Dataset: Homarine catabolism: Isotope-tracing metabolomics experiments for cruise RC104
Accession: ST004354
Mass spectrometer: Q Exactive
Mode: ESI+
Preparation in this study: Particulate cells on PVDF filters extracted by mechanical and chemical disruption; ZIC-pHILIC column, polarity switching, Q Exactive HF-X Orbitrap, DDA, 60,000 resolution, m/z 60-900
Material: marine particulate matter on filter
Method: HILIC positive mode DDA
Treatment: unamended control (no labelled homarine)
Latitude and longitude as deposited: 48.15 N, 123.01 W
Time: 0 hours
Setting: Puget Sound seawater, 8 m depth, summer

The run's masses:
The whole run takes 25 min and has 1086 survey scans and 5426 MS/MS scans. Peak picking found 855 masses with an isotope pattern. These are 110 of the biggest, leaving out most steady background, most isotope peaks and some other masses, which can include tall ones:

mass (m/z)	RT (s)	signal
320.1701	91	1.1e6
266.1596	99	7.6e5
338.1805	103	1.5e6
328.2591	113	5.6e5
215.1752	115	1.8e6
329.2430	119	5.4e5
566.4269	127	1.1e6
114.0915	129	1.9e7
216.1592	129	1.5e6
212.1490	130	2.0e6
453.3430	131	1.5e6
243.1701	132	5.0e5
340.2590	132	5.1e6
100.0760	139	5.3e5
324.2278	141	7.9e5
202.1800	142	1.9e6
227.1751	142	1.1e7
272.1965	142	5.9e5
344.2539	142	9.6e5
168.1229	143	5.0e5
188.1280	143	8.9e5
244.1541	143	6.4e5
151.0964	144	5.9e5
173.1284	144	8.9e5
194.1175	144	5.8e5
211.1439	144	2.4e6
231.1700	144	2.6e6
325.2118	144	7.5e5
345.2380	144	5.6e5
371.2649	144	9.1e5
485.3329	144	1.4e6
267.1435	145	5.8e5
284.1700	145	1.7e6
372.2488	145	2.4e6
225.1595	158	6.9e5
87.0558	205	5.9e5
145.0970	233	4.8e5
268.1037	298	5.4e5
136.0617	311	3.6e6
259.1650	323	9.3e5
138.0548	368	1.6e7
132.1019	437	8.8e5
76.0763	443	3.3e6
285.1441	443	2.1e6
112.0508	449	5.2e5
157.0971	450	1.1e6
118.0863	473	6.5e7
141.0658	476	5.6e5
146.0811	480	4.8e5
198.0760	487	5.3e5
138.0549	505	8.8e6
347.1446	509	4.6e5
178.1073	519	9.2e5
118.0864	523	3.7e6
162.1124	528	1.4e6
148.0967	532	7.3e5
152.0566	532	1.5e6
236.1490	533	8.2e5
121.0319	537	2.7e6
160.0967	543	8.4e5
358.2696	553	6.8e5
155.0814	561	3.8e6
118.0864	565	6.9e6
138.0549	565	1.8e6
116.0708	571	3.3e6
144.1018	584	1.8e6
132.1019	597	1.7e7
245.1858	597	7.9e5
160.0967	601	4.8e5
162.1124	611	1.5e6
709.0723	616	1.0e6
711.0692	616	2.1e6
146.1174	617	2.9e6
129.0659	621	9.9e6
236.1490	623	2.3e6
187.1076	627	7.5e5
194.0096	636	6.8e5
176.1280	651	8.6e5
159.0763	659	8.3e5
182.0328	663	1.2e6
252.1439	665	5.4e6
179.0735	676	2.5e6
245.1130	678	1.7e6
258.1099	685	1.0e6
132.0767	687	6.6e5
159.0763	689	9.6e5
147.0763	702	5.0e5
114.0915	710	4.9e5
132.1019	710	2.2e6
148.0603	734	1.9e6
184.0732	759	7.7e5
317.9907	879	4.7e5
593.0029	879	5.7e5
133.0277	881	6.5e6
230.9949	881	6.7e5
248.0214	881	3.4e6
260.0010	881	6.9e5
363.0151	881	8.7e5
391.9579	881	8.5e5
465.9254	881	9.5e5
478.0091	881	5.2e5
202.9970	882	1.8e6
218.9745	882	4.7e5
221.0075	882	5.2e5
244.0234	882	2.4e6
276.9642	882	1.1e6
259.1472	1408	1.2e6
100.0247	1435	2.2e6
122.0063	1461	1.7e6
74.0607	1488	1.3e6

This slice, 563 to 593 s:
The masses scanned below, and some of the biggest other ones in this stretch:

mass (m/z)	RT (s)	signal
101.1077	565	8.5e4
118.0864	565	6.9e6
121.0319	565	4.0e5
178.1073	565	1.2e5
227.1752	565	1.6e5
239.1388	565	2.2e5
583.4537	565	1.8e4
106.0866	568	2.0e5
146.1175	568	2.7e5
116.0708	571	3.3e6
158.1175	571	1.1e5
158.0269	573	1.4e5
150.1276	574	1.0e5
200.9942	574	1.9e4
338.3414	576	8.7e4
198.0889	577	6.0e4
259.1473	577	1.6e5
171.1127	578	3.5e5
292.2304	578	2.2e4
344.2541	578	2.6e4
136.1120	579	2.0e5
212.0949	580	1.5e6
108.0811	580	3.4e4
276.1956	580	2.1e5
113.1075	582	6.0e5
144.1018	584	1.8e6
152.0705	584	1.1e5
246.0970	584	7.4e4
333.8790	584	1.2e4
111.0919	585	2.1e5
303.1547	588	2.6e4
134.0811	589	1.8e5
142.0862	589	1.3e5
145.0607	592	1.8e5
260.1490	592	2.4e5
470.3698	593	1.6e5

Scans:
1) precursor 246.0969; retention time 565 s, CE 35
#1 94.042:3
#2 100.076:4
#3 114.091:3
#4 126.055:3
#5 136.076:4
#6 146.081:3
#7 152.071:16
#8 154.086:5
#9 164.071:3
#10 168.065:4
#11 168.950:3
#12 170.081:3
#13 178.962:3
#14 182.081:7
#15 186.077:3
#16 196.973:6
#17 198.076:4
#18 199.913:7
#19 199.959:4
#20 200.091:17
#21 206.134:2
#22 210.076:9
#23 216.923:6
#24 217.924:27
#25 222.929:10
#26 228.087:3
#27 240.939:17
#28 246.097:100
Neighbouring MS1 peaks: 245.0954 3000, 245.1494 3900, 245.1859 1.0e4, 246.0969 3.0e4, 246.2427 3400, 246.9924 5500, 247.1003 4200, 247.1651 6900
Ion C10H16NO6+, likely [M+H]+ of C10H15NO6; structure open.
Fragment ions: m/z 246.097 C10H16NO6+ precursor | m/z 228.087 C10H14NO5+ (loss of H2O) | m/z 210.076 C10H12NO4+ (loss of 2 H2O) | m/z 200.091 C9H14NO4+ (loss of CH2O2) | m/z 198.076 C9H12NO4+ (loss of CH4O2) | m/z 186.077 C8H12NO4+ (loss of C2H4O2) | m/z 182.081 C9H12NO3+ (loss of CH2O2 + H2O) | m/z 170.081 C8H12NO3+ (loss of C2H4O3) | m/z 168.065 C8H10NO3+ (loss of C2H6O3) | m/z 164.071 C9H10NO2+ | m/z 154.086 C8H12NO2+ (loss of C2H4O4) | m/z 152.071 C8H10NO2+ (loss of C2H6O4) | m/z 146.081 C6H12NO3+ | m/z 136.076 C8H10NO+ | m/z 126.055 C6H8NO2+ | m/z 114.091 C6H12NO+ | m/z 100.076 C5H10NO+
Candidates for C10H15NO6 [M+H]+, with the chance of each: Mycosporine glycine, COC1=C(NCC(=O)O)CC(O)(CO)CC1=O (0.30) | something else (0.70)

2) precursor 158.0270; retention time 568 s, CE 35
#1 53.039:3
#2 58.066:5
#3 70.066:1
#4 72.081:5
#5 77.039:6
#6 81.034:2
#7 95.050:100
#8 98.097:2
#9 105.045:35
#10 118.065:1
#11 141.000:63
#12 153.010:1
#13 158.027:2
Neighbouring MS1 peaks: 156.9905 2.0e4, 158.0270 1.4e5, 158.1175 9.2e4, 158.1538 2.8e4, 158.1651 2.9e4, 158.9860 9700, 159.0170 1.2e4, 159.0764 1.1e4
Ion formula C6H8NO2S+; adduct and structure open.
Fragment ions: m/z 158.027 C6H8NO2S+ precursor | m/z 141.000 C6H5O2S+ (loss of NH3) | m/z 95.050 C6H7O+ (loss of HNOS) | m/z 77.039 C6H5+ (loss of H3NO2S) | m/z 58.066 C3H8N+ (loss of C3O2S)

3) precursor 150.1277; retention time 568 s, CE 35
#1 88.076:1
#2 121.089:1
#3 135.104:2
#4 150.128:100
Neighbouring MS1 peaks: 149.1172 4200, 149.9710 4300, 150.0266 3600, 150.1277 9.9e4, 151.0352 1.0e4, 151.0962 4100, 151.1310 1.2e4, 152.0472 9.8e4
Ion formula C10H16N+; adduct and structure open.
Fragment ions: m/z 150.128 C10H16N+ precursor | m/z 135.104 C9H13N+• | m/z 121.089 C8H11N+•

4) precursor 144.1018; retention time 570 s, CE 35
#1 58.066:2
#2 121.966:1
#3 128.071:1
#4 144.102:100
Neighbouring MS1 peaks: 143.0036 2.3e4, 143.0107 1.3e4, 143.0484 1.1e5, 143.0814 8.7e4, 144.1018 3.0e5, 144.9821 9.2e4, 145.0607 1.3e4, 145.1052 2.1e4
Ion formula C7H14NO2+; adduct and structure open.
Fragment ions: m/z 144.102 C7H14NO2+ precursor | m/z 128.071 C6H10NO2+ (loss of CH4) | m/z 58.066 C3H8N+ (loss of C4H6O2)

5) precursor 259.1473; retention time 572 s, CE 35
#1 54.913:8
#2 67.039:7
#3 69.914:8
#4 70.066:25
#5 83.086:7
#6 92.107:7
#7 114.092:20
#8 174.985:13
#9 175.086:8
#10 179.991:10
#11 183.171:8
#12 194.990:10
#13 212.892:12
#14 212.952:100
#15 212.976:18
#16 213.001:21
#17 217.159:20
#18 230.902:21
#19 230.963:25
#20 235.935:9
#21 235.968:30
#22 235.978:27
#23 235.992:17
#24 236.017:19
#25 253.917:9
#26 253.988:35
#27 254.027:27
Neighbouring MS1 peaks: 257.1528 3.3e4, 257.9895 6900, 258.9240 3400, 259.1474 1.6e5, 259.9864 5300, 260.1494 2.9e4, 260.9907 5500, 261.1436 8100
Small ions: 114.092 C6H12NO+, 83.086 C6H11+, 70.066 C4H8N+. Commonly read as 70.066 (proline immonium), though other structures fit.

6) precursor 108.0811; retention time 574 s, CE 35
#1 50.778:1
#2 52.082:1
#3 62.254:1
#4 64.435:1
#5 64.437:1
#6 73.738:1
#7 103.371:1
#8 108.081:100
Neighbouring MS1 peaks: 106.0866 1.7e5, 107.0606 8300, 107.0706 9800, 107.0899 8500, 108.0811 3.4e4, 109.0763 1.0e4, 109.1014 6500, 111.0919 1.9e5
Best ion formula, uncertain: C7H10N+. May be an in-source fragment.

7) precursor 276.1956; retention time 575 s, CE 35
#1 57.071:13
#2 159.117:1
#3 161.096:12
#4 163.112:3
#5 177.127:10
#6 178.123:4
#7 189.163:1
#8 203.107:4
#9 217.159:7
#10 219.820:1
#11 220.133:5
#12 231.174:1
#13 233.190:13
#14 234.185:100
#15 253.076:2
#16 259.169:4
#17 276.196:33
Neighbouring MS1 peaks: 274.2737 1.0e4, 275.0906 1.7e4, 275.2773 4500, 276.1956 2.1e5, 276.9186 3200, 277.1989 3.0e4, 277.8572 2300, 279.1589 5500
Ion formula C17H26NO2+; adduct and structure open.
Fragment ions: m/z 276.196 C17H26NO2+ precursor | m/z 259.169 C17H23O2+ (loss of NH3) | m/z 234.185 C15H24NO+ (loss of C2H2O) | m/z 233.190 C16H25O+ (loss of HNCO) | m/z 220.133 C13H18NO2+ (loss of C4H8) | m/z 217.159 C15H21O+ (loss of C2H5NO) | m/z 203.107 C13H15O2+ (loss of C4H11N) | m/z 177.127 C12H17O+ (loss of C5H9NO) | m/z 161.096 C11H13O+ | m/z 57.071 C4H9+
Candidates for C17H25NO2 [M+H]+, with the chance of each: CC(C)(C)c1cc(C2CC(=O)N2)cc(C(C)(C)C)c1O (in silico) (0.10) | 3-(3,5-ditert-butyl-2-hydroxyphenyl)prop-2-enamide, CC(C)(C)c1cc(C=CC(N)=O)c(O)c(C(C)(C)C)c1 (0.03) | something else (0.87)

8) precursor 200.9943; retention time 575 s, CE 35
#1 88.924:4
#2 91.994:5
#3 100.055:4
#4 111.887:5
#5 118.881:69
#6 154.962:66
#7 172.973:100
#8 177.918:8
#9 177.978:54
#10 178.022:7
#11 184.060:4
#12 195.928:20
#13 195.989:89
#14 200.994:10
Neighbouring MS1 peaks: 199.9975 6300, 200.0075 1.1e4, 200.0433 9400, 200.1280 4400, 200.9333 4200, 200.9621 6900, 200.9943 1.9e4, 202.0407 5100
Likely inorganic or metal-containing ion.

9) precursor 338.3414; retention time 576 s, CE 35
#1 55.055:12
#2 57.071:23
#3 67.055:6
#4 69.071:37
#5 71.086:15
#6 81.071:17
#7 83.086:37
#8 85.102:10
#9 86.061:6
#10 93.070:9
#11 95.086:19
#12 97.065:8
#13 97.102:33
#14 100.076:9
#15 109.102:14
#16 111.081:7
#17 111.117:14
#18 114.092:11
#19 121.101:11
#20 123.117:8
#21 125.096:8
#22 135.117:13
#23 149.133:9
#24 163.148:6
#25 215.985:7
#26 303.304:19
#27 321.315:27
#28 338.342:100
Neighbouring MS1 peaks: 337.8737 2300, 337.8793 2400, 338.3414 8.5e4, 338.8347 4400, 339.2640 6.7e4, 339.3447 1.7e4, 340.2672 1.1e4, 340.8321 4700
Ion C22H44NO+, likely [M+H]+ of C22H43NO; structure open. Class: Fatty Acyls.
Fragment ions: m/z 338.342 C22H44NO+ precursor | m/z 321.315 C22H41O+ (loss of NH3) | m/z 163.148 C12H19+ | m/z 149.133 C11H17+ | m/z 135.117 C10H15+ | m/z 125.096 C8H13O+ | m/z 123.117 C9H15+ | m/z 121.101 C9H13+ | m/z 114.092 C6H12NO+ | m/z 111.117 C8H15+ | m/z 111.081 C7H11O+ | m/z 109.102 C8H13+ | m/z 100.076 C5H10NO+ | m/z 97.102 C7H13+ | m/z 97.065 C6H9O+ | m/z 95.086 C7H11+ | m/z 93.070 C7H9+ | m/z 86.061 C4H8NO+ | m/z 85.102 C6H13+ | m/z 83.086 C6H11+ | m/z 81.071 C6H9+ | m/z 71.086 C5H11+ | m/z 69.071 C5H9+ | m/z 67.055 C5H7+ | m/z 57.071 C4H9+ | m/z 55.055 C4H7+

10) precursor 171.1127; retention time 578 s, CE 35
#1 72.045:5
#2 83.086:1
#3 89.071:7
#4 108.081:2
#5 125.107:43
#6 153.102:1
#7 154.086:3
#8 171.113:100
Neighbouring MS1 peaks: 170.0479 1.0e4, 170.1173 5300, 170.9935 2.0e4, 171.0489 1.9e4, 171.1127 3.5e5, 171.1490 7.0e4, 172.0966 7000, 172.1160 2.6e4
Ion C8H15N2O2+, likely [M+H]+ of C8H14N2O2; structure open.
Fragment ions: m/z 171.113 C8H15N2O2+ precursor | m/z 154.086 C8H12NO2+ (loss of NH3) | m/z 125.107 C7H13N2+ (loss of CH2O2) | m/z 108.081 C7H10N+ (loss of CH5NO2) | m/z 89.071 C3H9N2O+ (loss of C5H6O) | m/z 72.045 C3H6NO+ (loss of C5H9NO)

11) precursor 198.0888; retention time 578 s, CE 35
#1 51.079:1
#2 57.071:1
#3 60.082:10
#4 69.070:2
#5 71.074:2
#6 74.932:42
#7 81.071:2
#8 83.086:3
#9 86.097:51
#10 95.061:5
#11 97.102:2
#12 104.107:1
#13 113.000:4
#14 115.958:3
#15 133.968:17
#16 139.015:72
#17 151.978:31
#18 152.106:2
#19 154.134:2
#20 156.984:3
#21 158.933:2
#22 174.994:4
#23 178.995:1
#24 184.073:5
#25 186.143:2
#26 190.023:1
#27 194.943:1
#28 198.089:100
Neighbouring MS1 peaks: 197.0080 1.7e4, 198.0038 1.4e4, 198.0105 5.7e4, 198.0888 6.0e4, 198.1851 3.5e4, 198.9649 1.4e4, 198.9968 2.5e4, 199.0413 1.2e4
Ion formula C6H17NO4P+; adduct and structure open. The spectrum may be mixed.
Fragment ions: m/z 198.089 C6H17NO4P+ precursor | m/z 184.073 C5H15NO4P+ (loss of CH2) | m/z 139.015 C3H8O4P+ (loss of C3H9N) | m/z 113.000 CH6O4P+ (loss of C5H11N) | m/z 86.097 C5H12N+ | m/z 60.082 C3H10N+
Candidates for C6H16NO4P [M+H]+, with the chance of each: 2-[hydroxy(methoxy)phosphoryl]oxyethyl-trimethylazanium, COP(=O)([O-])OCC[N+](C)(C)C (0.24) | something else (0.76)

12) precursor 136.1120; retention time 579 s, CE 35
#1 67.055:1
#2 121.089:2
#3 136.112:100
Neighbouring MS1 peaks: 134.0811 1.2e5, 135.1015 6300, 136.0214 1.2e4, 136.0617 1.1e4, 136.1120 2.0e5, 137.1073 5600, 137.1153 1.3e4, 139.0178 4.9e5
Ion formula C9H14N+; adduct and structure open.
Fragment ions: m/z 136.112 C9H14N+ precursor | m/z 121.089 C8H11N+• | m/z 67.055 C5H7+ (loss of C4H7N)

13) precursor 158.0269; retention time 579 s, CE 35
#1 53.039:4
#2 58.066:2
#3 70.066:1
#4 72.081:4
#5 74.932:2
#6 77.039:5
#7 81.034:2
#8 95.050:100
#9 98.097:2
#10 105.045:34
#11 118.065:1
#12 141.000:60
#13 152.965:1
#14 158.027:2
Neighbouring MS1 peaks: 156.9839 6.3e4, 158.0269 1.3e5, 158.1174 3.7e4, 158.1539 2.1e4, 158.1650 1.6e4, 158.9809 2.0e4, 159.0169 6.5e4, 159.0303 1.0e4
Ion formula C6H8NO2S+; adduct and structure open.
Fragment ions: m/z 158.027 C6H8NO2S+ precursor | m/z 141.000 C6H5O2S+ (loss of NH3) | m/z 95.050 C6H7O+ (loss of HNOS) | m/z 77.039 C6H5+ (loss of H3NO2S)

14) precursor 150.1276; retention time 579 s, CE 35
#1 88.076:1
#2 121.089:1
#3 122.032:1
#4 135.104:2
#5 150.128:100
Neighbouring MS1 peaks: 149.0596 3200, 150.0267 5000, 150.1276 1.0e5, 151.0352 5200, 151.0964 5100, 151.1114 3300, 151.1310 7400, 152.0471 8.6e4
Ion formula C10H16N+; adduct and structure open.
Fragment ions: m/z 150.128 C10H16N+ precursor | m/z 135.104 C9H13N+• | m/z 121.089 C8H11N+•

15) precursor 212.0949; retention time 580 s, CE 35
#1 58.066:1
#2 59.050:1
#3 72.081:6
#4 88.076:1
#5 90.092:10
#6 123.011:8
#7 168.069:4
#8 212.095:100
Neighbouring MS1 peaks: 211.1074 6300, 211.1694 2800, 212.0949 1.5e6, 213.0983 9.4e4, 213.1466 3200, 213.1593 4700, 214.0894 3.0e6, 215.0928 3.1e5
Ion formula C7H18NO4S+; adduct and structure open.
Fragment ions: m/z 212.095 C7H18NO4S+ precursor | m/z 168.069 C5H14NO3S+ (loss of C2H4O) | m/z 123.011 C3H7O3S+ (loss of C4H11NO) | m/z 90.092 C4H12NO+ | m/z 88.076 C4H10NO+ | m/z 72.081 C4H10N+ | m/z 59.050 C3H7O+ | m/z 58.066 C3H8N+

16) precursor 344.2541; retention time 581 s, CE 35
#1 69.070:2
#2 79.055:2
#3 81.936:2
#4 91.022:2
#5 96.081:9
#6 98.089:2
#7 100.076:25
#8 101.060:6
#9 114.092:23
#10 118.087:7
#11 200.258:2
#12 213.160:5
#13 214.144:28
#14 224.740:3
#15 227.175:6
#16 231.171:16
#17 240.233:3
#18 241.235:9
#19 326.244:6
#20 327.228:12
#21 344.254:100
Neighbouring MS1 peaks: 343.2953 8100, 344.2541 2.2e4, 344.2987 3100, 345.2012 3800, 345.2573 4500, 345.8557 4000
Ion C17H34N3O4+, likely [M+H]+ of C17H33N3O4; structure open.
Fragment ions: m/z 344.254 C17H34N3O4+ precursor | m/z 327.228 C17H31N2O4+ (loss of NH3) | m/z 326.244 C17H32N3O3+ (loss of H2O) | m/z 240.233 C15H30NO+ | m/z 231.171 C11H23N2O3+ | m/z 227.175 C12H23N2O2+ | m/z 214.144 C11H20NO3+ | m/z 213.160 C11H21N2O2+ | m/z 118.087 C5H12NO2+ | m/z 114.092 C6H12NO+ | m/z 101.060 C5H9O2+ | m/z 100.076 C5H10NO+ | m/z 96.081 C6H10N+ | m/z 79.055 C6H7+ | m/z 69.070 C5H9+
Candidates for C17H33N3O4 [M+H]+, with the chance of each: NCCCCCC(=O)NCCCCCC(=O)NCCCCC(=O)O (in silico) (0.14) | CC(C)C(NC(=O)CCCCCNC(=O)CCCCCN)C(=O)O (in silico) (0.03) | something else (0.83)

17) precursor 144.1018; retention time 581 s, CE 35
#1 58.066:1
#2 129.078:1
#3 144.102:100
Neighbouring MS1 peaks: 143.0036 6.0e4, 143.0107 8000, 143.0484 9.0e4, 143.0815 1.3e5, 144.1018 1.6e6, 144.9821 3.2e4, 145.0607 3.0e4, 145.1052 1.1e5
Ion formula C7H14NO2+; adduct and structure open. A better scan would help confirm this.
Fragment ions: m/z 144.102 C7H14NO2+ precursor | m/z 58.066 C3H8N+ (loss of C4H6O2)

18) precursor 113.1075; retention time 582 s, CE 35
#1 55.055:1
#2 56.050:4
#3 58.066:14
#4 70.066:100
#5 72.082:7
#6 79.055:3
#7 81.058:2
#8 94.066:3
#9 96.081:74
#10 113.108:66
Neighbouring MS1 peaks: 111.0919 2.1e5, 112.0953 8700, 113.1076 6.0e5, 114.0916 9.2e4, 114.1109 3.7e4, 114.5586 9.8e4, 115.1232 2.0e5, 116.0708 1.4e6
Ion C6H13N2+, likely [M+H]+ of C6H12N2; structure open.
Fragment ions: m/z 113.108 C6H13N2+ precursor | m/z 96.081 C6H10N+ (loss of NH3) | m/z 72.082 C4H10N+ (loss of C2H3N) | m/z 70.066 C4H8N+ (loss of C2H5N) | m/z 58.066 C3H8N+ (loss of C3H5N) | m/z 56.050 C3H6N+ (loss of C3H7N)

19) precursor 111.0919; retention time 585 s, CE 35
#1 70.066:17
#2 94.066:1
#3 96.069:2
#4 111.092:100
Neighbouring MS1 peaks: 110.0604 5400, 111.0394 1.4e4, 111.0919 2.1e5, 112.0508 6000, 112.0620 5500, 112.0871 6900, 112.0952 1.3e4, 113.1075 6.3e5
Ion formula C6H11N2+; adduct and structure open.
Fragment ions: m/z 111.092 C6H11N2+ precursor | m/z 94.066 C6H8N+ (loss of NH3) | m/z 70.066 C4H8N+ (loss of C2H3N)

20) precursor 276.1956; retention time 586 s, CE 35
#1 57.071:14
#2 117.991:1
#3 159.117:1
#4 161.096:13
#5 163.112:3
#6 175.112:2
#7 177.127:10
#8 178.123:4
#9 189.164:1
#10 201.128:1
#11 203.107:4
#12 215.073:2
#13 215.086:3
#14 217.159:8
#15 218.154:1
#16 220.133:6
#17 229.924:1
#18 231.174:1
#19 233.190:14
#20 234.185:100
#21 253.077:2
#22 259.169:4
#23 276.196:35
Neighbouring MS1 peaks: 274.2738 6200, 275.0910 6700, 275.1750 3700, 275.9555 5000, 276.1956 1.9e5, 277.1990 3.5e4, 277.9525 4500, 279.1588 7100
Ion formula C17H26NO2+; adduct and structure open.
Fragment ions: m/z 276.196 C17H26NO2+ precursor | m/z 234.185 C15H24NO+ (loss of C2H2O) | m/z 233.190 C16H25O+ (loss of HNCO) | m/z 220.133 C13H18NO2+ (loss of C4H8) | m/z 217.159 C15H21O+ (loss of C2H5NO) | m/z 203.107 C13H15O2+ (loss of C4H11N) | m/z 178.123 C11H16NO+ (loss of C6H10O) | m/z 177.127 C12H17O+ (loss of C5H9NO) | m/z 161.096 C11H13O+ | m/z 57.071 C4H9+
Candidates for C17H25NO2 [M+H]+, with the chance of each: CC(C)(C)c1cc(C2CC(=O)N2)cc(C(C)(C)C)c1O (in silico) (0.10) | 3-(3,5-ditert-butyl-2-hydroxyphenyl)prop-2-enamide, CC(C)(C)c1cc(C=CC(N)=O)c(O)c(C(C)(C)C)c1 (0.03) | something else (0.87)

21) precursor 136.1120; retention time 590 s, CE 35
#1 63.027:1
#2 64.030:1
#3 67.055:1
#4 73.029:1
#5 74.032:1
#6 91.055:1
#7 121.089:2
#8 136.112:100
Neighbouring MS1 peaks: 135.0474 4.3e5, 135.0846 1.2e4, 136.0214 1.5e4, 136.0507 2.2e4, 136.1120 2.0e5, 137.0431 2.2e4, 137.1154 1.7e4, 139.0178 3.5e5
Ion formula C9H14N+; adduct and structure open.
Fragment ions: m/z 136.112 C9H14N+ precursor | m/z 121.089 C8H11N+• | m/z 91.055 C7H7+ (loss of C2H7N) | m/z 67.055 C5H7+ (loss of C4H7N) | m/z 64.030 C5H4+•

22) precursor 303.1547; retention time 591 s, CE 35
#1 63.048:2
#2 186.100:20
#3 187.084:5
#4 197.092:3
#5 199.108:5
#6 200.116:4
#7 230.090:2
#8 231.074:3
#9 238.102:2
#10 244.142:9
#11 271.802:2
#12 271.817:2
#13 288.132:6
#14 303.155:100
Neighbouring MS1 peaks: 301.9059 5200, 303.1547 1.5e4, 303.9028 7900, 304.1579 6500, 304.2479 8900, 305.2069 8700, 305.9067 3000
Level 3: C13H22N2O6 | [M+H]+ | 2-[5-Hydroxy-5-(hydroxymethyl)-3-(1-hydroxypropan-2-ylamino)-2-methoxycyclohex-2-en-1-ylidene]azaniumylacetate or isomer | COC1=C(NC(C)CO)CC(O)(CO)CC1=NCC(=O)O.
Fragment ions: m/z 303.155 C13H23N2O6+ precursor | m/z 288.132 C12H20N2O6+• | m/z 231.074 C9H13NO6+• | m/z 230.090 C9H14N2O5+• | m/z 199.108 C9H15N2O3+ | m/z 197.092 C9H13N2O3+

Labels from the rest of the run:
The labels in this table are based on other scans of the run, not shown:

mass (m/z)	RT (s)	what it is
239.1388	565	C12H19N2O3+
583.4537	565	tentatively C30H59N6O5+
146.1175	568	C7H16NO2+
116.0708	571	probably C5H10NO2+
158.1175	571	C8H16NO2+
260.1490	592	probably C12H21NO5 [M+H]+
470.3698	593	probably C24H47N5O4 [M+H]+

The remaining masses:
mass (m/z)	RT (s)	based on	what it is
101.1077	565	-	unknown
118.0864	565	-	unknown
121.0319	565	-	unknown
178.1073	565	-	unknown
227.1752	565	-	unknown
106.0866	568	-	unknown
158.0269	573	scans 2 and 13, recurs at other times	C6H8NO2S+ (perhaps background, or a peak's tail)
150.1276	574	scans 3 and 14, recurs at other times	C10H16N+ (perhaps background, or a peak's tail)
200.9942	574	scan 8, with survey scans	probably an isotope peak of 198.9969
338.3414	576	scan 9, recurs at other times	probably C22H43NO [M+H]+ (perhaps background, or a peak's tail)
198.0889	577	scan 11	C6H17NO4P+ (the spectrum may be mixed)
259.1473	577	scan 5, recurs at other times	unknown (perhaps background, or a peak's tail)
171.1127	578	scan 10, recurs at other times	probably C8H14N2O2 [M+H]+ (perhaps background, or a peak's tail)
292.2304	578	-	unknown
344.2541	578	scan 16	probably C17H33N3O4 [M+H]+
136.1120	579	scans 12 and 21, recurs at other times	C9H14N+ (perhaps background, or a peak's tail)
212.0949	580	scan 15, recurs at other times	C7H18NO4S+ (perhaps background, or a peak's tail)
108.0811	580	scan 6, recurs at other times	tentatively C7H10N+ (perhaps background, or a peak's tail)
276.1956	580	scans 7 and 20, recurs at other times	C17H26NO2+ (perhaps background, or a peak's tail)
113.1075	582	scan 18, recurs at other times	probably C6H12N2 [M+H]+ (perhaps background, or a peak's tail)
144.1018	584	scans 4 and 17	C7H14NO2+
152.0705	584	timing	probably an in-source fragment of the molecule that gives 246.0970 (C10H15NO6)
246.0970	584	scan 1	probably C10H15NO6 [M+H]+
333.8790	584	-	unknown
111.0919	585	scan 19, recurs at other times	C6H11N2+ (perhaps background, or a peak's tail)
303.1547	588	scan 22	tentatively 2-[5-Hydroxy-5-(hydroxymethyl)-3-(1-hydroxypropan-2-ylamino)-2-methoxycyclohex-2-en-1-ylidene]azaniumylacetate or an isomer, C13H22N2O6 [M+H]+
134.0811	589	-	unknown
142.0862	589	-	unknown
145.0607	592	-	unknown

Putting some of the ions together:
- At 584 s, 2 masses probably come from one molecule, C10H15NO6: 246.0970 [M+H]+ and 152.0705 fragment.